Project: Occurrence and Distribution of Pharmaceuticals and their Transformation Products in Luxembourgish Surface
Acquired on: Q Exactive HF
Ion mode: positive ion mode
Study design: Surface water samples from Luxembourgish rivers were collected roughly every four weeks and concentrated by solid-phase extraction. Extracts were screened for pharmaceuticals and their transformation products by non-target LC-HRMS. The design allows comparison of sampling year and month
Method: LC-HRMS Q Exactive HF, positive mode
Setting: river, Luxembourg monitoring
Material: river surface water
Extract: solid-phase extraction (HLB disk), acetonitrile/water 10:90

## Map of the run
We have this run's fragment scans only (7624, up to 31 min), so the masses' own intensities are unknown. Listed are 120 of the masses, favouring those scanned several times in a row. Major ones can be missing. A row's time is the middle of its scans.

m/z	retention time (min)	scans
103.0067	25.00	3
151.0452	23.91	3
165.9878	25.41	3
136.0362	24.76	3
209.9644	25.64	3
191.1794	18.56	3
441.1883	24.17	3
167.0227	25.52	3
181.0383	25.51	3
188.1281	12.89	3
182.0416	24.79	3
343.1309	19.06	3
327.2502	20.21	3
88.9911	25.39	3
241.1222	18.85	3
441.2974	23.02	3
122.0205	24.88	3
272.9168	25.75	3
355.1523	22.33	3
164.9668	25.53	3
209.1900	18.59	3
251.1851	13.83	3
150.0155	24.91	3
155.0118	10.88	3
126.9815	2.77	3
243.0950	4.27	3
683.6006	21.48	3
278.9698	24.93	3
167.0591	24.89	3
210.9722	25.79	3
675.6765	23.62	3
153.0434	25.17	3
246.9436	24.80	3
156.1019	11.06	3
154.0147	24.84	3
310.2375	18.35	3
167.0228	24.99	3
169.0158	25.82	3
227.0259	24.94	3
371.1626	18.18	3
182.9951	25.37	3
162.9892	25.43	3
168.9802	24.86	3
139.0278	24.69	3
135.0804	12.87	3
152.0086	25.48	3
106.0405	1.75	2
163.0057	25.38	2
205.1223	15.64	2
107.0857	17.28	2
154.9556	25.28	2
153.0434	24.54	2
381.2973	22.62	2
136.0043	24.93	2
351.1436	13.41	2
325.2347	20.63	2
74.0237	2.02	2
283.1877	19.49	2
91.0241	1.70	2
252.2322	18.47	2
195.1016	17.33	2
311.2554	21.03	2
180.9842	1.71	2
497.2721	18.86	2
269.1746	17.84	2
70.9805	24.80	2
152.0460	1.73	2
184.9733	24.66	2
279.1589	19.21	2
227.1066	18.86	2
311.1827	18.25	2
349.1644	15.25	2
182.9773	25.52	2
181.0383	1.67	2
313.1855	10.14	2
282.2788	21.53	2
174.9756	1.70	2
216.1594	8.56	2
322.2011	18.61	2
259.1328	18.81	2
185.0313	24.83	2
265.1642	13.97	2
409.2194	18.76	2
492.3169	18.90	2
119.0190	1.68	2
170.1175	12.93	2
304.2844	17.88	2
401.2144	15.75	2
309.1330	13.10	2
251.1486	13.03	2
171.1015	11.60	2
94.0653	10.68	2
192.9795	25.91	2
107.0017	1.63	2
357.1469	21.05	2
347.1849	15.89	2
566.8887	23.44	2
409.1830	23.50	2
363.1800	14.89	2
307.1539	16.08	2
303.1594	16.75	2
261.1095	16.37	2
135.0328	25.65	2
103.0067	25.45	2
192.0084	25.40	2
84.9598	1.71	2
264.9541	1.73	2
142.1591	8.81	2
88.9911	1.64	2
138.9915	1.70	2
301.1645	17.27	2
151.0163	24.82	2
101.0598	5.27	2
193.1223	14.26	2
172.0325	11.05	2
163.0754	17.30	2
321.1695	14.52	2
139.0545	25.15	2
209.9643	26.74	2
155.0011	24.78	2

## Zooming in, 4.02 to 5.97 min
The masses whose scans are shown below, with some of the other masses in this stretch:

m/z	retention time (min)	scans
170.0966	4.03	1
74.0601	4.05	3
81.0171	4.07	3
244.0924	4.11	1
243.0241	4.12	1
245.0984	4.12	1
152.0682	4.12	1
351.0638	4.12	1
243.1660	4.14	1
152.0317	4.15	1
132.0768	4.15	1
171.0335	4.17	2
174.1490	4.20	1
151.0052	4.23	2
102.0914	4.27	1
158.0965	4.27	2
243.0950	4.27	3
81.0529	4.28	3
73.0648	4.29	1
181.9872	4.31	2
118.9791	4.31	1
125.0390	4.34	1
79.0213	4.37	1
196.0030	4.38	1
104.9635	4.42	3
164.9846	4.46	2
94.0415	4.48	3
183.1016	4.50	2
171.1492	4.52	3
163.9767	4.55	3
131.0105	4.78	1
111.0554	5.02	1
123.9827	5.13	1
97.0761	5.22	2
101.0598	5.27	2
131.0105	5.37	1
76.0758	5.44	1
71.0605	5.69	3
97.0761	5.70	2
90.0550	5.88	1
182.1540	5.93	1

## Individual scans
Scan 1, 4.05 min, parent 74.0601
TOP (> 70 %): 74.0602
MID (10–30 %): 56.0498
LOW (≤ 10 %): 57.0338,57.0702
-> Likely formula C3H7NO ([M+H]+, ion C3H8NO+).
Chance of each structure for C3H7NO [M+H]+: Aminoacetone, CC(=O)CN, p=0.51 | other, p=0.49
Assigned peaks: 56.0498: C3H6N+ (H2O lost) | 57.0338: C3H5O+ (NH3 lost) | 74.0602: C3H8NO+ precursor

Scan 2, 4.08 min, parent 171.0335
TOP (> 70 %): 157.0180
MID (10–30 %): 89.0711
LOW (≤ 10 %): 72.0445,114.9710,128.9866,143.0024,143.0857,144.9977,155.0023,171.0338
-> Probably not a sample metabolite as such: calcium adduct ion, CaC7H10NNa+.

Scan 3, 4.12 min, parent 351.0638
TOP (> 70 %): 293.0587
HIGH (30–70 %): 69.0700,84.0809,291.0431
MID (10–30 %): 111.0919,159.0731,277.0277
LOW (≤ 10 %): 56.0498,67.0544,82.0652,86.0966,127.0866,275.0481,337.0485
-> Precursor loses C2H4O2 to 291.0431. Fragments with one fitting formula: 127.0866 C6H11N2O+, 111.0919 C6H11N2+, 86.0966 C5H12N+, 84.0809 C5H10N+, 82.0652 C5H8N+, 69.0700 C5H9+, 67.0544 C5H7+, 56.0498 C3H6N+. Formula candidates: C18H12ClN4O2+ 0.12.

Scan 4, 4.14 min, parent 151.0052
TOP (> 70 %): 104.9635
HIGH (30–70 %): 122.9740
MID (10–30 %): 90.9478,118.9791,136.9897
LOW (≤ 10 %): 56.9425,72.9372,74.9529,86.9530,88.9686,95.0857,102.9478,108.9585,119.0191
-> Likely inorganic or metal-containing ion.

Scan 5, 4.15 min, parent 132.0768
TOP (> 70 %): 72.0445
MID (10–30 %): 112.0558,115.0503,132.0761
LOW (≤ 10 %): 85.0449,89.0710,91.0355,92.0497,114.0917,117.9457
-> Likely formula C4H9N3O2 ([M+H]+, ion C4H10N3O2+).
Chance of each structure for C4H9N3O2 [M+H]+: 3-carbamoyl-1,1-dimethylurea, CN(C)C(=O)NC(N)=O, p=0.18 | other, p=0.82
Assigned peaks: 72.0445: C3H6NO+ (CH4N2O lost) | 89.0710: C3H9N2O+ (HNCO lost) | 115.0503: C4H7N2O2+ (NH3 lost) | 132.0761: C4H10N3O2+ precursor

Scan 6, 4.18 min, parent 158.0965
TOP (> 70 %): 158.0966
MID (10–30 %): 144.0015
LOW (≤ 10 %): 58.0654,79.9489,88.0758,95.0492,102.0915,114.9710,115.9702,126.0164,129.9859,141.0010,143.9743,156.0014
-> No confident match or formula.

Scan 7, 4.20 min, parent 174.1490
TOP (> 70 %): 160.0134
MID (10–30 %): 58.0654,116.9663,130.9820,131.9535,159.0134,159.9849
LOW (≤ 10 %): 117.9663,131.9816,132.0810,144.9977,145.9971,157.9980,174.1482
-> Ion formula probably C9H20NO2+. Much of the strong signal is not assigned to this ion.

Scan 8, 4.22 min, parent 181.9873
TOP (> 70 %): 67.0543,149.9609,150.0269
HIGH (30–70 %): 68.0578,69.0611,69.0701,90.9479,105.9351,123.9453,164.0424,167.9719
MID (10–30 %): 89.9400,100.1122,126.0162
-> Likely inorganic or metal-containing ion. This scan alone may not settle the call.

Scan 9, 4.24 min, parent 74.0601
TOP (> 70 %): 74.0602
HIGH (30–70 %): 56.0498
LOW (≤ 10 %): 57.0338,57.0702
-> Likely formula C3H7NO ([M+H]+, ion C3H8NO+).
Chance of each structure for C3H7NO [M+H]+: Aminoacetone, CC(=O)CN, p=0.28 | other, p=0.72
Assigned peaks: 56.0498: C3H6N+ (H2O lost) | 57.0338: C3H5O+ (NH3 lost) | 74.0602: C3H8NO+ precursor

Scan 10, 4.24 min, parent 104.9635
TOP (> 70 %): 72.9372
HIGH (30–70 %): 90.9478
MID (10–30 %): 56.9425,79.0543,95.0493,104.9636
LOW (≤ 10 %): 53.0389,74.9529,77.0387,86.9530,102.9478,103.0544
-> Probably not a sample metabolite as such: iron adduct ion, FeCH5O2+.

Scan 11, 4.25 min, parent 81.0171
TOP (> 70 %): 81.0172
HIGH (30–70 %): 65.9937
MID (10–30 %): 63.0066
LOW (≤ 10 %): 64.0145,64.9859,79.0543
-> Precursor loses H2O to 63.0066.

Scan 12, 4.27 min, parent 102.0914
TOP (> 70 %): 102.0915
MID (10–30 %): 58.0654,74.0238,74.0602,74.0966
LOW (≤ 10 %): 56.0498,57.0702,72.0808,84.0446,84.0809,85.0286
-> The ion is C5H12NO+.
Assigned peaks: 56.0498: C3H6N+ (C2H6O lost) | 57.0702: C4H9+ (CH3NO lost) | 58.0654: C3H8N+ (C2H4O lost) | 72.0808: C4H10N+ (CH2O lost) | 74.0602: C3H8NO+ (C2H4 lost) | 74.0966: C4H12N+ (CO lost) | 84.0809: C5H10N+ (H2O lost) | 102.0915: C5H12NO+ precursor

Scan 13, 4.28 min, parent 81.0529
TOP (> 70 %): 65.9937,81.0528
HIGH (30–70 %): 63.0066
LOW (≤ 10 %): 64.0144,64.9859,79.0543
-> Ion formula probably C5H6N+. The selected precursor is its M+1 isotope peak.

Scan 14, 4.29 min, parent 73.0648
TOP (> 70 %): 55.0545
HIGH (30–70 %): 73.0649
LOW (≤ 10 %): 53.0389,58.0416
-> Likely formula C4H8O ([M+H]+, ion C4H9O+). Class: Organooxygen compounds.
Chance of each structure for C4H8O [M+H]+: Butanone, CCC(C)=O, p=0.47 | 2-methylpropanal, CC(C)C=O, p=0.11 | other, p=0.42
Assigned peaks: 55.0545: C4H7+ (H2O lost) | 73.0649: C4H9O+ precursor

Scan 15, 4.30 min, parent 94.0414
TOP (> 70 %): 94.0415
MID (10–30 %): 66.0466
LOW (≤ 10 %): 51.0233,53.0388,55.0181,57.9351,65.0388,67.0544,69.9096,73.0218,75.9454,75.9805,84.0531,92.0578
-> Precursor loses CO to 66.0466. Fragments with one fitting formula: 65.0388 C5H5+, 55.0181 C3H3O+, 53.0388 C4H5+, 51.0233 C4H3+.

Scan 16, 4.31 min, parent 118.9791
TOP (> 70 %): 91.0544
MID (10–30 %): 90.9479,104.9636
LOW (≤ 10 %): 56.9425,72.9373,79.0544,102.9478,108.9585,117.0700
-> Precursor loses C2H4 to 90.9479.

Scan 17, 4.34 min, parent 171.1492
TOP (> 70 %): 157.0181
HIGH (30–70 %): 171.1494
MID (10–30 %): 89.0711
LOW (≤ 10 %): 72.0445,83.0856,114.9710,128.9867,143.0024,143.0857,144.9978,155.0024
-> Ion formula probably C9H19N2O+. Much of the strong signal is not assigned to this ion.

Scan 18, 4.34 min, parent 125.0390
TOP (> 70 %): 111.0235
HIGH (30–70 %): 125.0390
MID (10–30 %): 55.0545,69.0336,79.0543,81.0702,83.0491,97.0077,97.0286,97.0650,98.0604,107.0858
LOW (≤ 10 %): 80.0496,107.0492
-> Precursor loses C2H4 to 97.0077.

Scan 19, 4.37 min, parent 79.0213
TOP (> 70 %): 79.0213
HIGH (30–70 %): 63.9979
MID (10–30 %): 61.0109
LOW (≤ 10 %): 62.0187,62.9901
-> Dimethyl sulfoxide, C[S+](C)[O-]; C2H6OS, [M+H]+. No standard was run.
Chance of each structure for C2H6OS [M+H]+: Dimethyl sulfoxide, C[S+](C)[O-], p=0.90 | other, p=0.10
Assigned peaks: 61.0109: C2H5S+ (H2O lost) | 79.0213: C2H7OS+ precursor

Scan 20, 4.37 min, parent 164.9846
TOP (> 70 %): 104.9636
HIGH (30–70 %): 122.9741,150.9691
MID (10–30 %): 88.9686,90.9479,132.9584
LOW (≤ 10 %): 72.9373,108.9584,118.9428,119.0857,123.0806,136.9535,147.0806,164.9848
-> Probably not a sample metabolite as such: iron adduct ion, FeC3H9O4+.

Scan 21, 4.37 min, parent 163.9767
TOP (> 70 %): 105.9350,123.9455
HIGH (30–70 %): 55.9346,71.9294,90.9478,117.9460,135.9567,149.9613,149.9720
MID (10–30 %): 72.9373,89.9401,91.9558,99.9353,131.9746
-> Likely inorganic or metal-containing ion.

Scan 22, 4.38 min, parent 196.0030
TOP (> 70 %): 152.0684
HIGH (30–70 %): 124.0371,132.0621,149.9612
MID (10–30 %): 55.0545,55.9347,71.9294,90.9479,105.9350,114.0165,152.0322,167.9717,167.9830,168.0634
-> Probably not a sample metabolite as such: iron adduct ion, FeC4H12O5+. This scan alone may not settle the call.

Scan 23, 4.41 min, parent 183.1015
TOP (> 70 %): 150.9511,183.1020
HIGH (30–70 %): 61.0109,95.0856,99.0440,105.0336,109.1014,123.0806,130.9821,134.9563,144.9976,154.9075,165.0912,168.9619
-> Likely formula C10H14O3 ([M+H]+, ion C10H15O3+).

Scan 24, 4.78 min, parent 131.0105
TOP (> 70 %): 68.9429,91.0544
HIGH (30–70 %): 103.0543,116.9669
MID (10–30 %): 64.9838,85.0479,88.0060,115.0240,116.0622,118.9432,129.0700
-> No annotation.

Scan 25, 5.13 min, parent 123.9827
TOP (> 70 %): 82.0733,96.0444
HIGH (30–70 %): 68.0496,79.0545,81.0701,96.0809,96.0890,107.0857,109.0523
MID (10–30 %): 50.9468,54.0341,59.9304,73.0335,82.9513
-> No annotation.

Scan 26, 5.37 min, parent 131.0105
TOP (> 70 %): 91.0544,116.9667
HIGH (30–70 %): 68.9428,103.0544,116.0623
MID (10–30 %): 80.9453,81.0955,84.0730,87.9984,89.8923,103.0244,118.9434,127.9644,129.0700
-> Not annotated.

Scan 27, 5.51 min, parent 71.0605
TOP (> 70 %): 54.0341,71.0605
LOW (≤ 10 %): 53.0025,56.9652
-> Tentatively Aminopropionitrile, N#CCCN or a related isomer (C3H6N2, [M+H]+). Class: Organonitrogen compounds.
Chance of each structure for C3H6N2 [M+H]+: Aminopropionitrile, N#CCCN, p=0.48 | other, p=0.52
Assigned peaks: 54.0341: C3H4N+ (NH3 lost) | 71.0605: C3H7N2+ precursor

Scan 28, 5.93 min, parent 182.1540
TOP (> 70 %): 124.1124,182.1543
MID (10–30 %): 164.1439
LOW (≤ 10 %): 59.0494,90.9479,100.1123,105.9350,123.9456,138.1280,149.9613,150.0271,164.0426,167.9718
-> Likely formula C11H19NO ([M+H]+, ion C11H20NO+).
Assigned peaks: 59.0494: C3H7O+ (C8H13N lost) | 124.1124: C8H14N+ (C3H6O lost) | 138.1280: C9H16N+ (C2H4O lost) | 164.1439: C11H18N+ (H2O lost) | 182.1543: C11H20NO+ precursor

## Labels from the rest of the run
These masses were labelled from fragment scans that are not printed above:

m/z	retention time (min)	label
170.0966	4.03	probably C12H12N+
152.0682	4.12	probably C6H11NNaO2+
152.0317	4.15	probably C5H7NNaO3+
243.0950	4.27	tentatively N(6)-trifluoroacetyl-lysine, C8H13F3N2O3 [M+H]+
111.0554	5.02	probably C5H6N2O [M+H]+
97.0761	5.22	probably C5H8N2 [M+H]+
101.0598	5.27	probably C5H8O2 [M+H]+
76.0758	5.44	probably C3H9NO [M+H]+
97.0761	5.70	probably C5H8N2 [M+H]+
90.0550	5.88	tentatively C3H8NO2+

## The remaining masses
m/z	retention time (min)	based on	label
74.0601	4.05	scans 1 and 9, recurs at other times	probably C3H7NO [M+H]+ (perhaps background, or a peak's tail)
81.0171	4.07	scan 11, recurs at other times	not assigned (perhaps background, or a peak's tail)
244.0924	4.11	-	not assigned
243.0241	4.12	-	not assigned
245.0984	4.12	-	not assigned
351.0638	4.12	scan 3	not assigned
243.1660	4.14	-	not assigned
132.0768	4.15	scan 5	probably C4H9N3O2 [M+H]+
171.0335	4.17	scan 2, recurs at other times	probably a calcium adduct ion (perhaps background, or a peak's tail)
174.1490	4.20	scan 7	tentatively C9H20NO2+ (the spectrum may be mixed)
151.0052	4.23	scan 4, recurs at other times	probably an inorganic or metal-containing ion (perhaps background, or a peak's tail)
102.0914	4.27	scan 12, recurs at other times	C5H12NO+ (perhaps background, or a peak's tail)
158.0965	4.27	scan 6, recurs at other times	not assigned (perhaps background, or a peak's tail)
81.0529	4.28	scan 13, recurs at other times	perhaps an isotope peak of C5H6N+ (perhaps background, or a peak's tail)
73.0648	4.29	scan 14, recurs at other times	probably C4H8O [M+H]+ (perhaps background, or a peak's tail)
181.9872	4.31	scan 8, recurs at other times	probably an inorganic or metal-containing ion (perhaps background, or a peak's tail)
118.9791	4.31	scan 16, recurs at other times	not assigned (perhaps background, or a peak's tail)
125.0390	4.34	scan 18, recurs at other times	not assigned (perhaps background, or a peak's tail)
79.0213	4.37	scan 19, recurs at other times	Dimethyl sulfoxide, C2H6OS [M+H]+, usually a lab contaminant (perhaps background, or a peak's tail)
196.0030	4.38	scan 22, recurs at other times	probably an iron adduct ion (perhaps background, or a peak's tail)
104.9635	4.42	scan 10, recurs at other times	probably an iron adduct ion (perhaps background, or a peak's tail)
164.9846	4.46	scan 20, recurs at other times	probably an iron adduct ion (perhaps background, or a peak's tail)
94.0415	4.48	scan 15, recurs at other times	not assigned (perhaps background, or a peak's tail)
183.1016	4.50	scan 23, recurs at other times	probably C10H14O3 [M+H]+ (perhaps background, or a peak's tail)
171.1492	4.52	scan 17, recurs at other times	tentatively C9H19N2O+ (the spectrum may be mixed) (perhaps background, or a peak's tail)
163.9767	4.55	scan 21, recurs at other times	probably an inorganic or metal-containing ion (perhaps background, or a peak's tail)
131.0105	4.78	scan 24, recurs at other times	not assigned (perhaps background, or a peak's tail)
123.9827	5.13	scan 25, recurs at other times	not assigned (perhaps background, or a peak's tail)
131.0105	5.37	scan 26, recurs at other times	not assigned (perhaps background, or a peak's tail)
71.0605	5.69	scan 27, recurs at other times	tentatively Aminopropionitrile or an isomer, C3H6N2 [M+H]+ (perhaps background, or a peak's tail)
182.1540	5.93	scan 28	probably C11H19NO [M+H]+